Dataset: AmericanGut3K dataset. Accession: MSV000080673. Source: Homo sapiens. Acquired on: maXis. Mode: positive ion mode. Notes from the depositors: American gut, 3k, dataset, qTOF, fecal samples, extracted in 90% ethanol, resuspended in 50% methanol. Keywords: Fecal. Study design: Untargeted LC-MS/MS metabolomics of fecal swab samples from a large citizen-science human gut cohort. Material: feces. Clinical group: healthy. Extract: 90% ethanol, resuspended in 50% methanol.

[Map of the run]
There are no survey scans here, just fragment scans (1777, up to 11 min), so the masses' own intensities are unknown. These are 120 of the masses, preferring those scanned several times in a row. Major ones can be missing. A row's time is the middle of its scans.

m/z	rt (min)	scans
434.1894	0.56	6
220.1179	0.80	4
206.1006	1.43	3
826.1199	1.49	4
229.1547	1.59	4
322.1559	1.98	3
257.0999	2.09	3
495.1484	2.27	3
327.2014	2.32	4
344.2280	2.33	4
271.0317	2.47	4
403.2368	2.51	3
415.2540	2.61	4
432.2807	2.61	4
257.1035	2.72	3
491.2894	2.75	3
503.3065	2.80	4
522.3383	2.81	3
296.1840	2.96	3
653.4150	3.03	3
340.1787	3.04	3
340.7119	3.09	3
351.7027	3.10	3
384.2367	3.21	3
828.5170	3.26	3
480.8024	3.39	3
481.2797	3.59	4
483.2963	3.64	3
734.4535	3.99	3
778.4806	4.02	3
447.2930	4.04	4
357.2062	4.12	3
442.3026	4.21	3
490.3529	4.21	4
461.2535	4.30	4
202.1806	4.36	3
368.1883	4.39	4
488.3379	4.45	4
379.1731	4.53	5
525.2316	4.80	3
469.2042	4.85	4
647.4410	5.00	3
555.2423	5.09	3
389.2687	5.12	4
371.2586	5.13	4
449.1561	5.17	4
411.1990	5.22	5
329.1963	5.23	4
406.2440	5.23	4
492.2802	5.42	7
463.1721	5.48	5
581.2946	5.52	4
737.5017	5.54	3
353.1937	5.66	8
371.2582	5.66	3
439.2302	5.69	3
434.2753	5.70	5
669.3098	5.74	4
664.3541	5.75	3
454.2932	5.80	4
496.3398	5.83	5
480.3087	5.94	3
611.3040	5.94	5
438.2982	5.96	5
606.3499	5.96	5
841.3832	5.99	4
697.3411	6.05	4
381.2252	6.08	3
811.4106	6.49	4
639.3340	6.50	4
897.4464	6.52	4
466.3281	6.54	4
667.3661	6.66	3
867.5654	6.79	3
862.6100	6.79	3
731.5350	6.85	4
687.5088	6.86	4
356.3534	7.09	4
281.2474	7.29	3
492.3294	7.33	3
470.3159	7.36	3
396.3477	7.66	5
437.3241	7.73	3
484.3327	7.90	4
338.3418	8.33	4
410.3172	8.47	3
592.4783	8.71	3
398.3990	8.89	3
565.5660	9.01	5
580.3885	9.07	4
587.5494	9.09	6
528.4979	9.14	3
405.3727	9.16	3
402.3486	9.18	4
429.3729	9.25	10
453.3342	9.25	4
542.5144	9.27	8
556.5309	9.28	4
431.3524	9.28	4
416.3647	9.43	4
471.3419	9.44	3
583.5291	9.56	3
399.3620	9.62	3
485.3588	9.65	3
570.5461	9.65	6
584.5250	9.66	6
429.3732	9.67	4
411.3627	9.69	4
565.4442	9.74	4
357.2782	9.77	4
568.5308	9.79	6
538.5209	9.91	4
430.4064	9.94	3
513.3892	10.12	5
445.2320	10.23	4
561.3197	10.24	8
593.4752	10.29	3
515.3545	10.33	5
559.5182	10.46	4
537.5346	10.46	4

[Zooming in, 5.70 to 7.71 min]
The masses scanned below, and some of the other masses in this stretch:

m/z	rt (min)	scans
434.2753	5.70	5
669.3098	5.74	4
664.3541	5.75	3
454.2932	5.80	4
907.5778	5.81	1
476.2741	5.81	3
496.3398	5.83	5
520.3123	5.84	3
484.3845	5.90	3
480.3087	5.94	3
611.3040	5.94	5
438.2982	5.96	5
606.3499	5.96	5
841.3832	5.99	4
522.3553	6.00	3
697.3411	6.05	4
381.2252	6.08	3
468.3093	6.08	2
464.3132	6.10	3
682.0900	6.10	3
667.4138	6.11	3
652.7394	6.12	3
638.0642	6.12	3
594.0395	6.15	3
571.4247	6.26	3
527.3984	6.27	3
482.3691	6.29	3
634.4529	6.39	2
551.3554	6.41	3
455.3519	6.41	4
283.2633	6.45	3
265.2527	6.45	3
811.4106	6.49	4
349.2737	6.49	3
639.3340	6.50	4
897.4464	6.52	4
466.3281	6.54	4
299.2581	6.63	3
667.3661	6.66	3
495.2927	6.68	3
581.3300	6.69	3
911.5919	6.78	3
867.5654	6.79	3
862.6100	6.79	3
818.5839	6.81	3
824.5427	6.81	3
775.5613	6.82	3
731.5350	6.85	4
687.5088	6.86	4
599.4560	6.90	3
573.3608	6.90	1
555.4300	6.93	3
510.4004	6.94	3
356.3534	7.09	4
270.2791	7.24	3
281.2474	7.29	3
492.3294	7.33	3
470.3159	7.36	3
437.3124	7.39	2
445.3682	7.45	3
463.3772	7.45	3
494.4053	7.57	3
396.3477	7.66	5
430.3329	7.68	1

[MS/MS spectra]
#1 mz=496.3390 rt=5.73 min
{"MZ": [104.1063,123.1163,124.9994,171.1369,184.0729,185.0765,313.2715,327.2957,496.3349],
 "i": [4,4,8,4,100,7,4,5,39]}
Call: Level 3: LPC 16:0 | C24H50NO7P | [M+H]+.
Annotated peaks:
- 104.1063 C5H14NO+
- 123.1163 C9H15+
- 124.9994 C2H6O4P+
- 171.1369 C10H19O2+
- 184.0729 C5H15NO4P+
- 313.2715 C19H37O3+
- 496.3349 C24H51NO7P+ precursor

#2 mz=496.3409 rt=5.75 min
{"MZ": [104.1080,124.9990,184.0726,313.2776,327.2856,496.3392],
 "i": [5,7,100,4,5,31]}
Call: Fragments are those of a lysophosphatidylcholine. Mass fits LPC 16:0, C24H50NO7P, as [M+H]+.
Annotated peaks:
- 124.9990 C2H6O4P+
- 184.0726 C5H15NO4P+
- 496.3392 C24H51NO7P+ precursor

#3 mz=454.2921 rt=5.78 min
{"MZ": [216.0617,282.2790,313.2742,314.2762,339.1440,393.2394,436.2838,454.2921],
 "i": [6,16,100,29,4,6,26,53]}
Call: Lipid: LPE 16:0 (C21H44NO7P, [M+H]+).
Annotated peaks:
- 216.0617 C5H15NO6P+
- 282.2790 C18H36NO+
- 313.2742 C19H37O3+
- 393.2394 C19H38O6P+
- 436.2838 C21H43NO6P+
- 454.2921 C21H45NO7P+ precursor

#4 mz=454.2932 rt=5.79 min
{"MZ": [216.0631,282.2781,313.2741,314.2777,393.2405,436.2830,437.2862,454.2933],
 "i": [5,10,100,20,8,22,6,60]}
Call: lysophosphatidylethanolamine; LPE 16:0; C21H44NO7P; [M+H]+.
Annotated peaks:
- 216.0631 C5H15NO6P+
- 282.2781 C18H36NO+
- 313.2741 C19H37O3+
- 393.2405 C19H38O6P+
- 436.2830 C21H43NO6P+
- 454.2933 C21H45NO7P+ precursor

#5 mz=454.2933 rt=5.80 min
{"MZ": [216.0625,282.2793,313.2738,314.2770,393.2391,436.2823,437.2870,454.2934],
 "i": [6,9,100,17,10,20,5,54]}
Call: lysophosphatidylethanolamine; LPE 16:0; C21H44NO7P; [M+H]+.
Annotated peaks:
- 216.0625 C5H15NO6P+
- 282.2793 C18H36NO+
- 313.2738 C19H37O3+
- 393.2391 C19H38O6P+
- 436.2823 C21H43NO6P+
- 454.2934 C21H45NO7P+ precursor

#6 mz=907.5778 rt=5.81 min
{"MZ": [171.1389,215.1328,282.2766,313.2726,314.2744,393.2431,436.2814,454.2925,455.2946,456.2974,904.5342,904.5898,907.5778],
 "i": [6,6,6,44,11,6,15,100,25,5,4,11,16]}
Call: Comes out with scan 3, and together they fit one molecule, C21H44NO7P, as [M+H]+ there and [2M+H]+ here. The ion is then C42H89N2O14P2+.
Annotated peaks:
- 313.2726 C19H37O3+
- 907.5778 C42H89N2O14P2+ precursor

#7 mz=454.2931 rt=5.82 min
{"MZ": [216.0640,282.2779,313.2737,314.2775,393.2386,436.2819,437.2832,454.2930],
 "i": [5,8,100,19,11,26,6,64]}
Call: Fragments are those of a lysophosphatidylethanolamine. Mass fits LPE 16:0, C21H44NO7P, as [M+H]+.
Annotated peaks:
- 282.2779 C18H36NO+
- 313.2737 C19H37O3+
- 393.2386 C19H38O6P+
- 436.2819 C21H43NO6P+
- 454.2930 C21H45NO7P+ precursor

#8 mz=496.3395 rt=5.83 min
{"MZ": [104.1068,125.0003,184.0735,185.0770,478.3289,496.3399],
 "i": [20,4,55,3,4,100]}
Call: Level 3: LPC 16:0 | C24H50NO7P | [M+H]+.
Annotated peaks:
- 104.1068 C5H14NO+
- 125.0003 C2H6O4P+
- 184.0735 C5H15NO4P+
- 478.3289 C24H49NO6P+
- 496.3399 C24H51NO7P+ precursor

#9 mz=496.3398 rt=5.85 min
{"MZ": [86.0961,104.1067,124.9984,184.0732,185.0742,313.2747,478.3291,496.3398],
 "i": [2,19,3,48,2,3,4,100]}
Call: Level 3: LPC 16:0 | C24H50NO7P | [M+H]+. The spectrum gives chain length, not branching or attachment site.
Annotated peaks:
- 86.0961 C5H12N+
- 104.1067 C5H14NO+
- 184.0732 C5H15NO4P+
- 313.2747 C19H37O3+
- 478.3291 C24H49NO6P+
- 496.3398 C24H51NO7P+ precursor

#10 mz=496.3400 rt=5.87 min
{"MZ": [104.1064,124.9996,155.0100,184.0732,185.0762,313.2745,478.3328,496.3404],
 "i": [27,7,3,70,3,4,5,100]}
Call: [M+H]+ of LPC 16:0, C24H50NO7P (rule-based lipid annotation).
Annotated peaks:
- 104.1064 C5H14NO+
- 124.9996 C2H6O4P+
- 155.0100 C3H8O5P+
- 184.0732 C5H15NO4P+
- 313.2745 C19H37O3+
- 496.3404 C24H51NO7P+ precursor

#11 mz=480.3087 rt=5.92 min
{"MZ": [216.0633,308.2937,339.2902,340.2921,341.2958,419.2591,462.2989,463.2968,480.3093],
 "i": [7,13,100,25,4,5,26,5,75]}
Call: LPE 18:1, C23H46NO7P, [M+H]+; lysophosphatidylethanolamine by its class-specific fragments.
Annotated peaks:
- 216.0633 C5H15NO6P+
- 308.2937 C20H38NO+
- 339.2902 C21H39O3+
- 462.2989 C23H45NO6P+
- 480.3093 C23H47NO7P+ precursor

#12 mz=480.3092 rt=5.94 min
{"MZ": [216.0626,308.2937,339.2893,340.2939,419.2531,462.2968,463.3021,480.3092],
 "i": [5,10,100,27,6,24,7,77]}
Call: LPE 18:1, C23H46NO7P, [M+H]+; lysophosphatidylethanolamine by its class-specific fragments. Double-bond position and branching are not determined.
Annotated peaks:
- 216.0626 C5H15NO6P+
- 308.2937 C20H38NO+
- 339.2893 C21H39O3+
- 419.2531 C21H40O6P+
- 462.2968 C23H45NO6P+
- 480.3092 C23H47NO7P+ precursor

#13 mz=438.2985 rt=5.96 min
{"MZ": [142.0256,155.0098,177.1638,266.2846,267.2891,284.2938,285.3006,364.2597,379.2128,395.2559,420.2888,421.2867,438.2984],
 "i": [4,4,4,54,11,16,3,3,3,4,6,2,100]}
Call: [M+H]+ of C21H44NO6P. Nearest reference: LPE O-16:1; the fit is partial. The chain is known only by its carbons and double bonds. Belongs to ether lysophosphatidylethanolamine.
Annotated peaks:
- 142.0256 C2H9NO4P+
- 155.0098 C3H8O5P+
- 266.2846 C18H36N+
- 284.2938 C18H38NO+
- 364.2597 C18H39NO4P+
- 420.2888 C21H43NO5P+
- 438.2984 C21H45NO6P+ precursor

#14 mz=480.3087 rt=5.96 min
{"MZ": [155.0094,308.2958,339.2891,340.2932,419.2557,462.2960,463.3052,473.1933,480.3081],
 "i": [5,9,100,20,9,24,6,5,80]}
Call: LPE 18:1, C23H46NO7P, [M+H]+; lysophosphatidylethanolamine by its class-specific fragments. The chain is known only by its carbons and double bonds.
Annotated peaks:
- 155.0094 C3H8O5P+
- 308.2958 C20H38NO+
- 339.2891 C21H39O3+
- 419.2557 C21H40O6P+
- 462.2960 C23H45NO6P+
- 480.3081 C23H47NO7P+ precursor

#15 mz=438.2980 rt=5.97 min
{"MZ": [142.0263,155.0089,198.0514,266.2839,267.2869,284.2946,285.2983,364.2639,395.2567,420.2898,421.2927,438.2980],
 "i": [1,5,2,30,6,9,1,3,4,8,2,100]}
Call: C21H44NO6P, [M+H]+: LPE O-16:1 or an isomer (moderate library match). The chain is known only by its carbons and double bonds.
Annotated peaks:
- 142.0263 C2H9NO4P+
- 198.0514 C5H13NO5P+
- 266.2839 C18H36N+
- 284.2946 C18H38NO+
- 438.2980 C21H45NO6P+ precursor

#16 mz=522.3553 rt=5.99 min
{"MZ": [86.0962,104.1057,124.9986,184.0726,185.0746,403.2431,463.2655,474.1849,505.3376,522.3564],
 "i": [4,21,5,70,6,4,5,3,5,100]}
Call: Fragments are those of a lysophosphatidylcholine. Mass fits LPC 18:1, C26H52NO7P, as [M+H]+. The chain is known only by its carbons and double bonds.
Annotated peaks:
- 86.0962 C5H12N+
- 104.1057 C5H14NO+
- 124.9986 C2H6O4P+
- 184.0726 C5H15NO4P+
- 522.3564 C26H53NO7P+ precursor

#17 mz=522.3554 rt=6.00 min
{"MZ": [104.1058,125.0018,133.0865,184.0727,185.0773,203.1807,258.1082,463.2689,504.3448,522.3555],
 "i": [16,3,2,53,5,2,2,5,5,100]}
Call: LPC 18:1, C26H52NO7P, [M+H]+; lysophosphatidylcholine by its class-specific fragments. The chain is known only by its carbons and double bonds.
Annotated peaks:
- 104.1058 C5H14NO+
- 184.0727 C5H15NO4P+
- 258.1082 C8H21NO6P+
- 504.3448 C26H51NO6P+
- 522.3555 C26H53NO7P+ precursor

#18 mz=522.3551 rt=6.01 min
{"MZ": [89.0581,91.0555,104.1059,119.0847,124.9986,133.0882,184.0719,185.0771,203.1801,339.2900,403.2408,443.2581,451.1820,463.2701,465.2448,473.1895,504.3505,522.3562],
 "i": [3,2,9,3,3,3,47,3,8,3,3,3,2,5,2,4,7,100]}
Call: [M+H]+ of LPC 18:1, C26H52NO7P (rule-based lipid annotation).
Annotated peaks:
- 104.1059 C5H14NO+
- 119.0847 C9H11+
- 124.9986 C2H6O4P+
- 184.0719 C5H15NO4P+
- 203.1801 C15H23+
- 339.2900 C21H39O3+
- 522.3562 C26H53NO7P+ precursor

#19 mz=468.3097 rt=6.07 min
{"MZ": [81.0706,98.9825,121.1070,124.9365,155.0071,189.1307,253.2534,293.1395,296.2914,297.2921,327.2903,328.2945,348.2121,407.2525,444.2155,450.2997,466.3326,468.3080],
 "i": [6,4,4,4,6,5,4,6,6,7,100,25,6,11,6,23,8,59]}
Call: lysophosphatidylethanolamine; LPE 17:0; C22H46NO7P; [M+H]+.
Annotated peaks:
- 81.0706 C6H9+
- 253.2534 C17H33O+
- 327.2903 C20H39O3+
- 407.2525 C20H40O6P+
- 450.2997 C22H45NO6P+
- 468.3080 C22H47NO7P+ precursor

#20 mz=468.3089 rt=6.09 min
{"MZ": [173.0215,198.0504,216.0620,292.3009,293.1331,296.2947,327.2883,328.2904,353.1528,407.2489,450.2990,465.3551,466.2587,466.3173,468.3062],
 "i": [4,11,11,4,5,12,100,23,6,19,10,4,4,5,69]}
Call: LPE 17:0, C22H46NO7P, [M+H]+; lysophosphatidylethanolamine by its class-specific fragments. Branching and the place of the chain on the backbone are not determined.
Annotated peaks:
- 173.0215 C3H10O6P+
- 216.0620 C5H15NO6P+
- 292.3009 C20H38N+
- 296.2947 C19H38NO+
- 327.2883 C20H39O3+
- 450.2990 C22H45NO6P+
- 468.3062 C22H47NO7P+ precursor

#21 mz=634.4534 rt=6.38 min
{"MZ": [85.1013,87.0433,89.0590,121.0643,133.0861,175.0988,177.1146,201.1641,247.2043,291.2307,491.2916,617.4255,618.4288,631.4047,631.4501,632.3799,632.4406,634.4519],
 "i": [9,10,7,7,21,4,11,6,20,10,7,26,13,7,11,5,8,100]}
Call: Ion formula C33H64NO10+; adduct and structure open. (p = 0.92).
Annotated peaks:
- 85.1013 C6H13+
- 87.0433 C4H7O2+
- 89.0590 C4H9O2+
- 121.0643 C8H9O+
- 133.0861 C6H13O3+
- 175.0988 C11H13NO+•
- 177.1146 C11H15NO+•
- 201.1641 C15H21+
- 247.2043 C17H27O+
- 291.2307 C19H31O2+
- 617.4255 C33H61O10+
- 634.4519 C33H64NO10+ precursor

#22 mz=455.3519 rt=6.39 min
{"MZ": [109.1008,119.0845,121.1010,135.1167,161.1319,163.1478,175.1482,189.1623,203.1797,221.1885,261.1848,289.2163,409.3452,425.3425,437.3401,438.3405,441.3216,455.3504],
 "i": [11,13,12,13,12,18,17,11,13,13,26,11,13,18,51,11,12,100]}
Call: Ion formula C30H47O3+; adduct and structure open. (p = 1.00).
Annotated peaks:
- 109.1008 C8H13+
- 119.0845 C9H11+
- 121.1010 C9H13+
- 135.1167 C10H15+
- 161.1319 C12H17+
- 163.1478 C12H19+
- 175.1482 C13H19+
- 189.1623 C14H21+
- 203.1797 C15H23+
- 221.1885 C15H25O+
- 261.1848 C17H25O2+
- 289.2163 C19H29O2+
- 409.3452 C29H45O+
- 425.3425 C29H45O2+
- 437.3401 C30H45O2+
- 455.3504 C30H47O3+ precursor

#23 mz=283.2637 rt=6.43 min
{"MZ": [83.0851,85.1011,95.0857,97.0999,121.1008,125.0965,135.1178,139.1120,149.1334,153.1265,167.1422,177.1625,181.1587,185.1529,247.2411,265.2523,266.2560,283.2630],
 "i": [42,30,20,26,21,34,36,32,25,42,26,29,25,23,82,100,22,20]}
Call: Ion formula C18H35O2+; adduct and structure open. (p = 1.00).
Annotated peaks:
- 83.0851 C6H11+
- 85.1011 C6H13+
- 95.0857 C7H11+
- 121.1008 C9H13+
- 125.0965 C8H13O+
- 139.1120 C9H15O+
- 153.1265 C10H17O+
- 167.1422 C11H19O+
- 181.1587 C12H21O+
- 185.1529 C11H21O2+
- 247.2411 C18H31+
- 265.2523 C18H33O+
- 283.2630 C18H35O2+ precursor

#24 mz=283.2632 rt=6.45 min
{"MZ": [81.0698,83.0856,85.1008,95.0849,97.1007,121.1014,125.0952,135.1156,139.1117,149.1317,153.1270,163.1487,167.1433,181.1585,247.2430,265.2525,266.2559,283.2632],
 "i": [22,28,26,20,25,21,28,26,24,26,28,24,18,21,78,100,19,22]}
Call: Ion formula C18H35O2+; adduct and structure open. (p = 1.00).
Annotated peaks:
- 81.0698 C6H9+
- 83.0856 C6H11+
- 85.1008 C6H13+
- 95.0849 C7H11+
- 97.1007 C7H13+
- 121.1014 C9H13+
- 125.0952 C8H13O+
- 135.1156 C10H15+
- 139.1117 C9H15O+
- 149.1317 C11H17+
- 153.1270 C10H17O+
- 167.1433 C11H19O+
- 181.1585 C12H21O+
- 247.2430 C18H31+
- 265.2525 C18H33O+
- 283.2632 C18H35O2+ precursor

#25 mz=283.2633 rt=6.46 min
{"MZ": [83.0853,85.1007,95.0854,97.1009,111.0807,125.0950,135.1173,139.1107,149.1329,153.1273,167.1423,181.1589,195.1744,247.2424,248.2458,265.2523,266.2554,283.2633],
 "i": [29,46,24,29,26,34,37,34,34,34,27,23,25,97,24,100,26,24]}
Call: Ion formula C18H35O2+; adduct and structure open. (p = 1.00).
Annotated peaks:
- 83.0853 C6H11+
- 85.1007 C6H13+
- 95.0854 C7H11+
- 97.1009 C7H13+
- 111.0807 C7H11O+
- 125.0950 C8H13O+
- 135.1173 C10H15+
- 139.1107 C9H15O+
- 149.1329 C11H17+
- 153.1273 C10H17O+
- 167.1423 C11H19O+
- 181.1589 C12H21O+
- 195.1744 C13H23O+
- 247.2424 C18H31+
- 265.2523 C18H33O+
- 283.2633 C18H35O2+ precursor

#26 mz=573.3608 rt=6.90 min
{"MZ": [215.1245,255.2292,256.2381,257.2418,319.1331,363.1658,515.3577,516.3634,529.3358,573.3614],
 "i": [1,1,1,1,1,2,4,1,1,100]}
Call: Likely formula C28H54O10 ([M+Na]+, ion C28H54NaO10+). (p = 0.93).
Annotated peaks:
- 215.1245 C9H20NaO4+
- 363.1658 C16H27O9+
- 573.3614 C28H54NaO10+ precursor
Candidates for C28H54O10 [M+Na]+, with the chance of each:
- CCCCCCCCCCCCCC(=O)OCCOCCOCCOCCOCCOCCOCC(=O)O (in silico) 0.22
- other 0.78

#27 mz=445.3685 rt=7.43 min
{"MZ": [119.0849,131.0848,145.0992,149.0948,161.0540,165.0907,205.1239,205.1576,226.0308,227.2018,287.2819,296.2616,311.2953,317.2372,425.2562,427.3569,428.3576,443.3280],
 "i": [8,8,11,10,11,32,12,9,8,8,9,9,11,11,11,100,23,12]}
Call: Ion formula C29H49O3+; adduct and structure open. (p = 0.92).
Annotated peaks:
- 119.0849 C9H11+
- 131.0848 C10H11+
- 149.0948 C10H13O+
- 165.0907 C10H13O2+
- 205.1576 C14H21O+
- 311.2953 C20H39O2+
- 427.3569 C29H47O2+
Candidates for C29H48O3 [M+H]+, with the chance of each:
- b-hydroxy-4b-methyl-5a-cholest-7-ene-4a-carboxylate, CC(C)CCCC(C)C1CCC2C3=CCC4C(C)(CCC(O)C4(C)C(=O)O)C3CCC21C 0.19
- 3b,5-dihydroxy-5a-stigmast-7-en-6-one, CCC(CCC(C)C1CCC2C3=CC(=O)C4(O)CC(O)CCC4(C)C3CCC21C)C(C)C 0.06
- other 0.75

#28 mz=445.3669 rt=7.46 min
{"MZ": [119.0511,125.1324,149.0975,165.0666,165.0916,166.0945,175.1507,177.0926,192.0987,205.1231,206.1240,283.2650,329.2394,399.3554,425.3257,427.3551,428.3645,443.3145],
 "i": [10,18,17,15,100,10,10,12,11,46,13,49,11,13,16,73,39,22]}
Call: Ion formula C29H49O3+; adduct and structure open. (p = 0.96). Likely class: Prenol lipids.
Annotated peaks:
- 125.1324 C9H17+
- 165.0916 C10H13O2+
- 205.1231 C13H17O2+
- 427.3551 C29H47O2+
- 428.3645 C29H48O2+•

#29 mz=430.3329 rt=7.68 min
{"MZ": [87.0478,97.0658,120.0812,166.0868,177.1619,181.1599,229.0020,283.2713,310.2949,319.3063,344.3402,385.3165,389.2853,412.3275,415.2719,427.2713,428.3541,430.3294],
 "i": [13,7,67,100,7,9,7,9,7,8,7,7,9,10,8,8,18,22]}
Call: Ion formula C27H44NO3+; adduct and structure open. (p = 0.98).
Annotated peaks:
- 120.0812 C8H10N+
- 166.0868 C9H12NO2+
- 430.3294 C27H44NO3+ precursor

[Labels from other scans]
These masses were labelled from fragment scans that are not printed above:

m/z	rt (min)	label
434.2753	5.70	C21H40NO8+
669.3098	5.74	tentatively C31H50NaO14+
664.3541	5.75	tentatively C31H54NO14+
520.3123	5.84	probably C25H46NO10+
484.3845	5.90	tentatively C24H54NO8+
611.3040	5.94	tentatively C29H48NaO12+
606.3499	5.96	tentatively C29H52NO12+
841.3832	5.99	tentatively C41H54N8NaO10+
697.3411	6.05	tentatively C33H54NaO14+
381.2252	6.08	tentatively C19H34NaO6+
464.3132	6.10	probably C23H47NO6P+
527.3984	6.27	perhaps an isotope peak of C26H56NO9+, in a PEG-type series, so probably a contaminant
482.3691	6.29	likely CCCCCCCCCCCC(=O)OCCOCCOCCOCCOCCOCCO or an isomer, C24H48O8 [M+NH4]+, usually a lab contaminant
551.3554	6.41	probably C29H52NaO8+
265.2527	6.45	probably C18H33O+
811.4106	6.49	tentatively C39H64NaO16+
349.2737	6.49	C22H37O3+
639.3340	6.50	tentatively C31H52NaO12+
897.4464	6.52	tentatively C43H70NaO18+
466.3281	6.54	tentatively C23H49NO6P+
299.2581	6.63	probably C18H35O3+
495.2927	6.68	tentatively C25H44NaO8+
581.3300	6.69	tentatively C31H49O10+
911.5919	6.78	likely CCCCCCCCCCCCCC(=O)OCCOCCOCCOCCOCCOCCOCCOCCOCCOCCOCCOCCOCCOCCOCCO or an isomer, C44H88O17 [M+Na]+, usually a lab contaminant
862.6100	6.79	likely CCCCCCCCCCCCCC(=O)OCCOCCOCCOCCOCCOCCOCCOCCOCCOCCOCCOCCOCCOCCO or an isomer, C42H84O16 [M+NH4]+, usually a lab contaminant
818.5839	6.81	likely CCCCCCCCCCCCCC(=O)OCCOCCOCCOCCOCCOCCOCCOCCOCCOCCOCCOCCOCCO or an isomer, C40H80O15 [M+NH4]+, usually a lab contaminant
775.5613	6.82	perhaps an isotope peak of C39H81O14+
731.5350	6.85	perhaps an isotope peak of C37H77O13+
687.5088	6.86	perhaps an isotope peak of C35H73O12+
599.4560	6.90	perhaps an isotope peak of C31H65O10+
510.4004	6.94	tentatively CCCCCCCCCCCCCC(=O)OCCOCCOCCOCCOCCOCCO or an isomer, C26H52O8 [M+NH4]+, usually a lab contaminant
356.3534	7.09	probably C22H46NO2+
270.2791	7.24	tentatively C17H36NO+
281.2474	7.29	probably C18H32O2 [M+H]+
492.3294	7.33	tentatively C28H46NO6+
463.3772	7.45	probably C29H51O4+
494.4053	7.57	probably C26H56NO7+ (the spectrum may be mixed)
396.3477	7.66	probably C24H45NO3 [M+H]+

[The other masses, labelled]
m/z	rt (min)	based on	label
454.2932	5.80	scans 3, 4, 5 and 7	LPE 16:0, C21H44NO7P [M+H]+
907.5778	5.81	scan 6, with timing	probably [2M+H]+ of the molecule that gives 454.2932 (LPE 16:0)
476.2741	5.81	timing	probably [M+Na]+ of the molecule that gives 454.2932 (LPE 16:0)
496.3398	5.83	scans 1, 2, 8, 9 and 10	LPC 16:0, C24H50NO7P [M+H]+
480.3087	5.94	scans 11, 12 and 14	LPE 18:1, C23H46NO7P [M+H]+
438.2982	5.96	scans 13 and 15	tentatively LPE O-16:1 or an isomer, C21H44NO6P [M+H]+
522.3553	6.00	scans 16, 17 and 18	LPC 18:1, C26H52NO7P [M+H]+
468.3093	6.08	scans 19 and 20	LPE 17:0, C22H46NO7P [M+H]+
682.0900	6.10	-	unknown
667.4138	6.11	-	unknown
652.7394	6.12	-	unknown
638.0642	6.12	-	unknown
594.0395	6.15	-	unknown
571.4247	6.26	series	likely an ethoxylated polymer, one of a series with steps of C2H4O
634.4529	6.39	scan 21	C33H64NO10+, in a PEG-type series, so probably a contaminant
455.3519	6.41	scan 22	C30H47O3+
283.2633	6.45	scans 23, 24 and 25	C18H35O2+
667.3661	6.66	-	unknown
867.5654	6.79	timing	probably [M+Na]+ of the molecule that gives 862.6100 (C42H84O16), usually a lab contaminant
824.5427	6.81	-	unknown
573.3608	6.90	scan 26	probably C28H54O10 [M+Na]+
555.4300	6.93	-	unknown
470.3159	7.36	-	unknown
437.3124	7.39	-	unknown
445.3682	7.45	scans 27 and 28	C29H49O3+
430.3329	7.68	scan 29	C27H44NO3+

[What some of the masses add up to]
- At 5.80 min, 3 masses probably come from one molecule, LPE 16:0 (C21H44NO7P): 454.2932 [M+H]+, 476.2741 [M+Na]+ and 907.5778 [2M+H]+.
- At 6.79 min, 2 masses probably come from one molecule, likely CCCCCCCCCCCCCC(=O)OCCOCCOCCOCCOCCOCCOCCOCCOCCOCCOCCOCCOCCOCCO or an isomer (C42H84O16), usually a lab contaminant: 862.6100 [M+NH4]+ and 867.5654 [M+Na]+.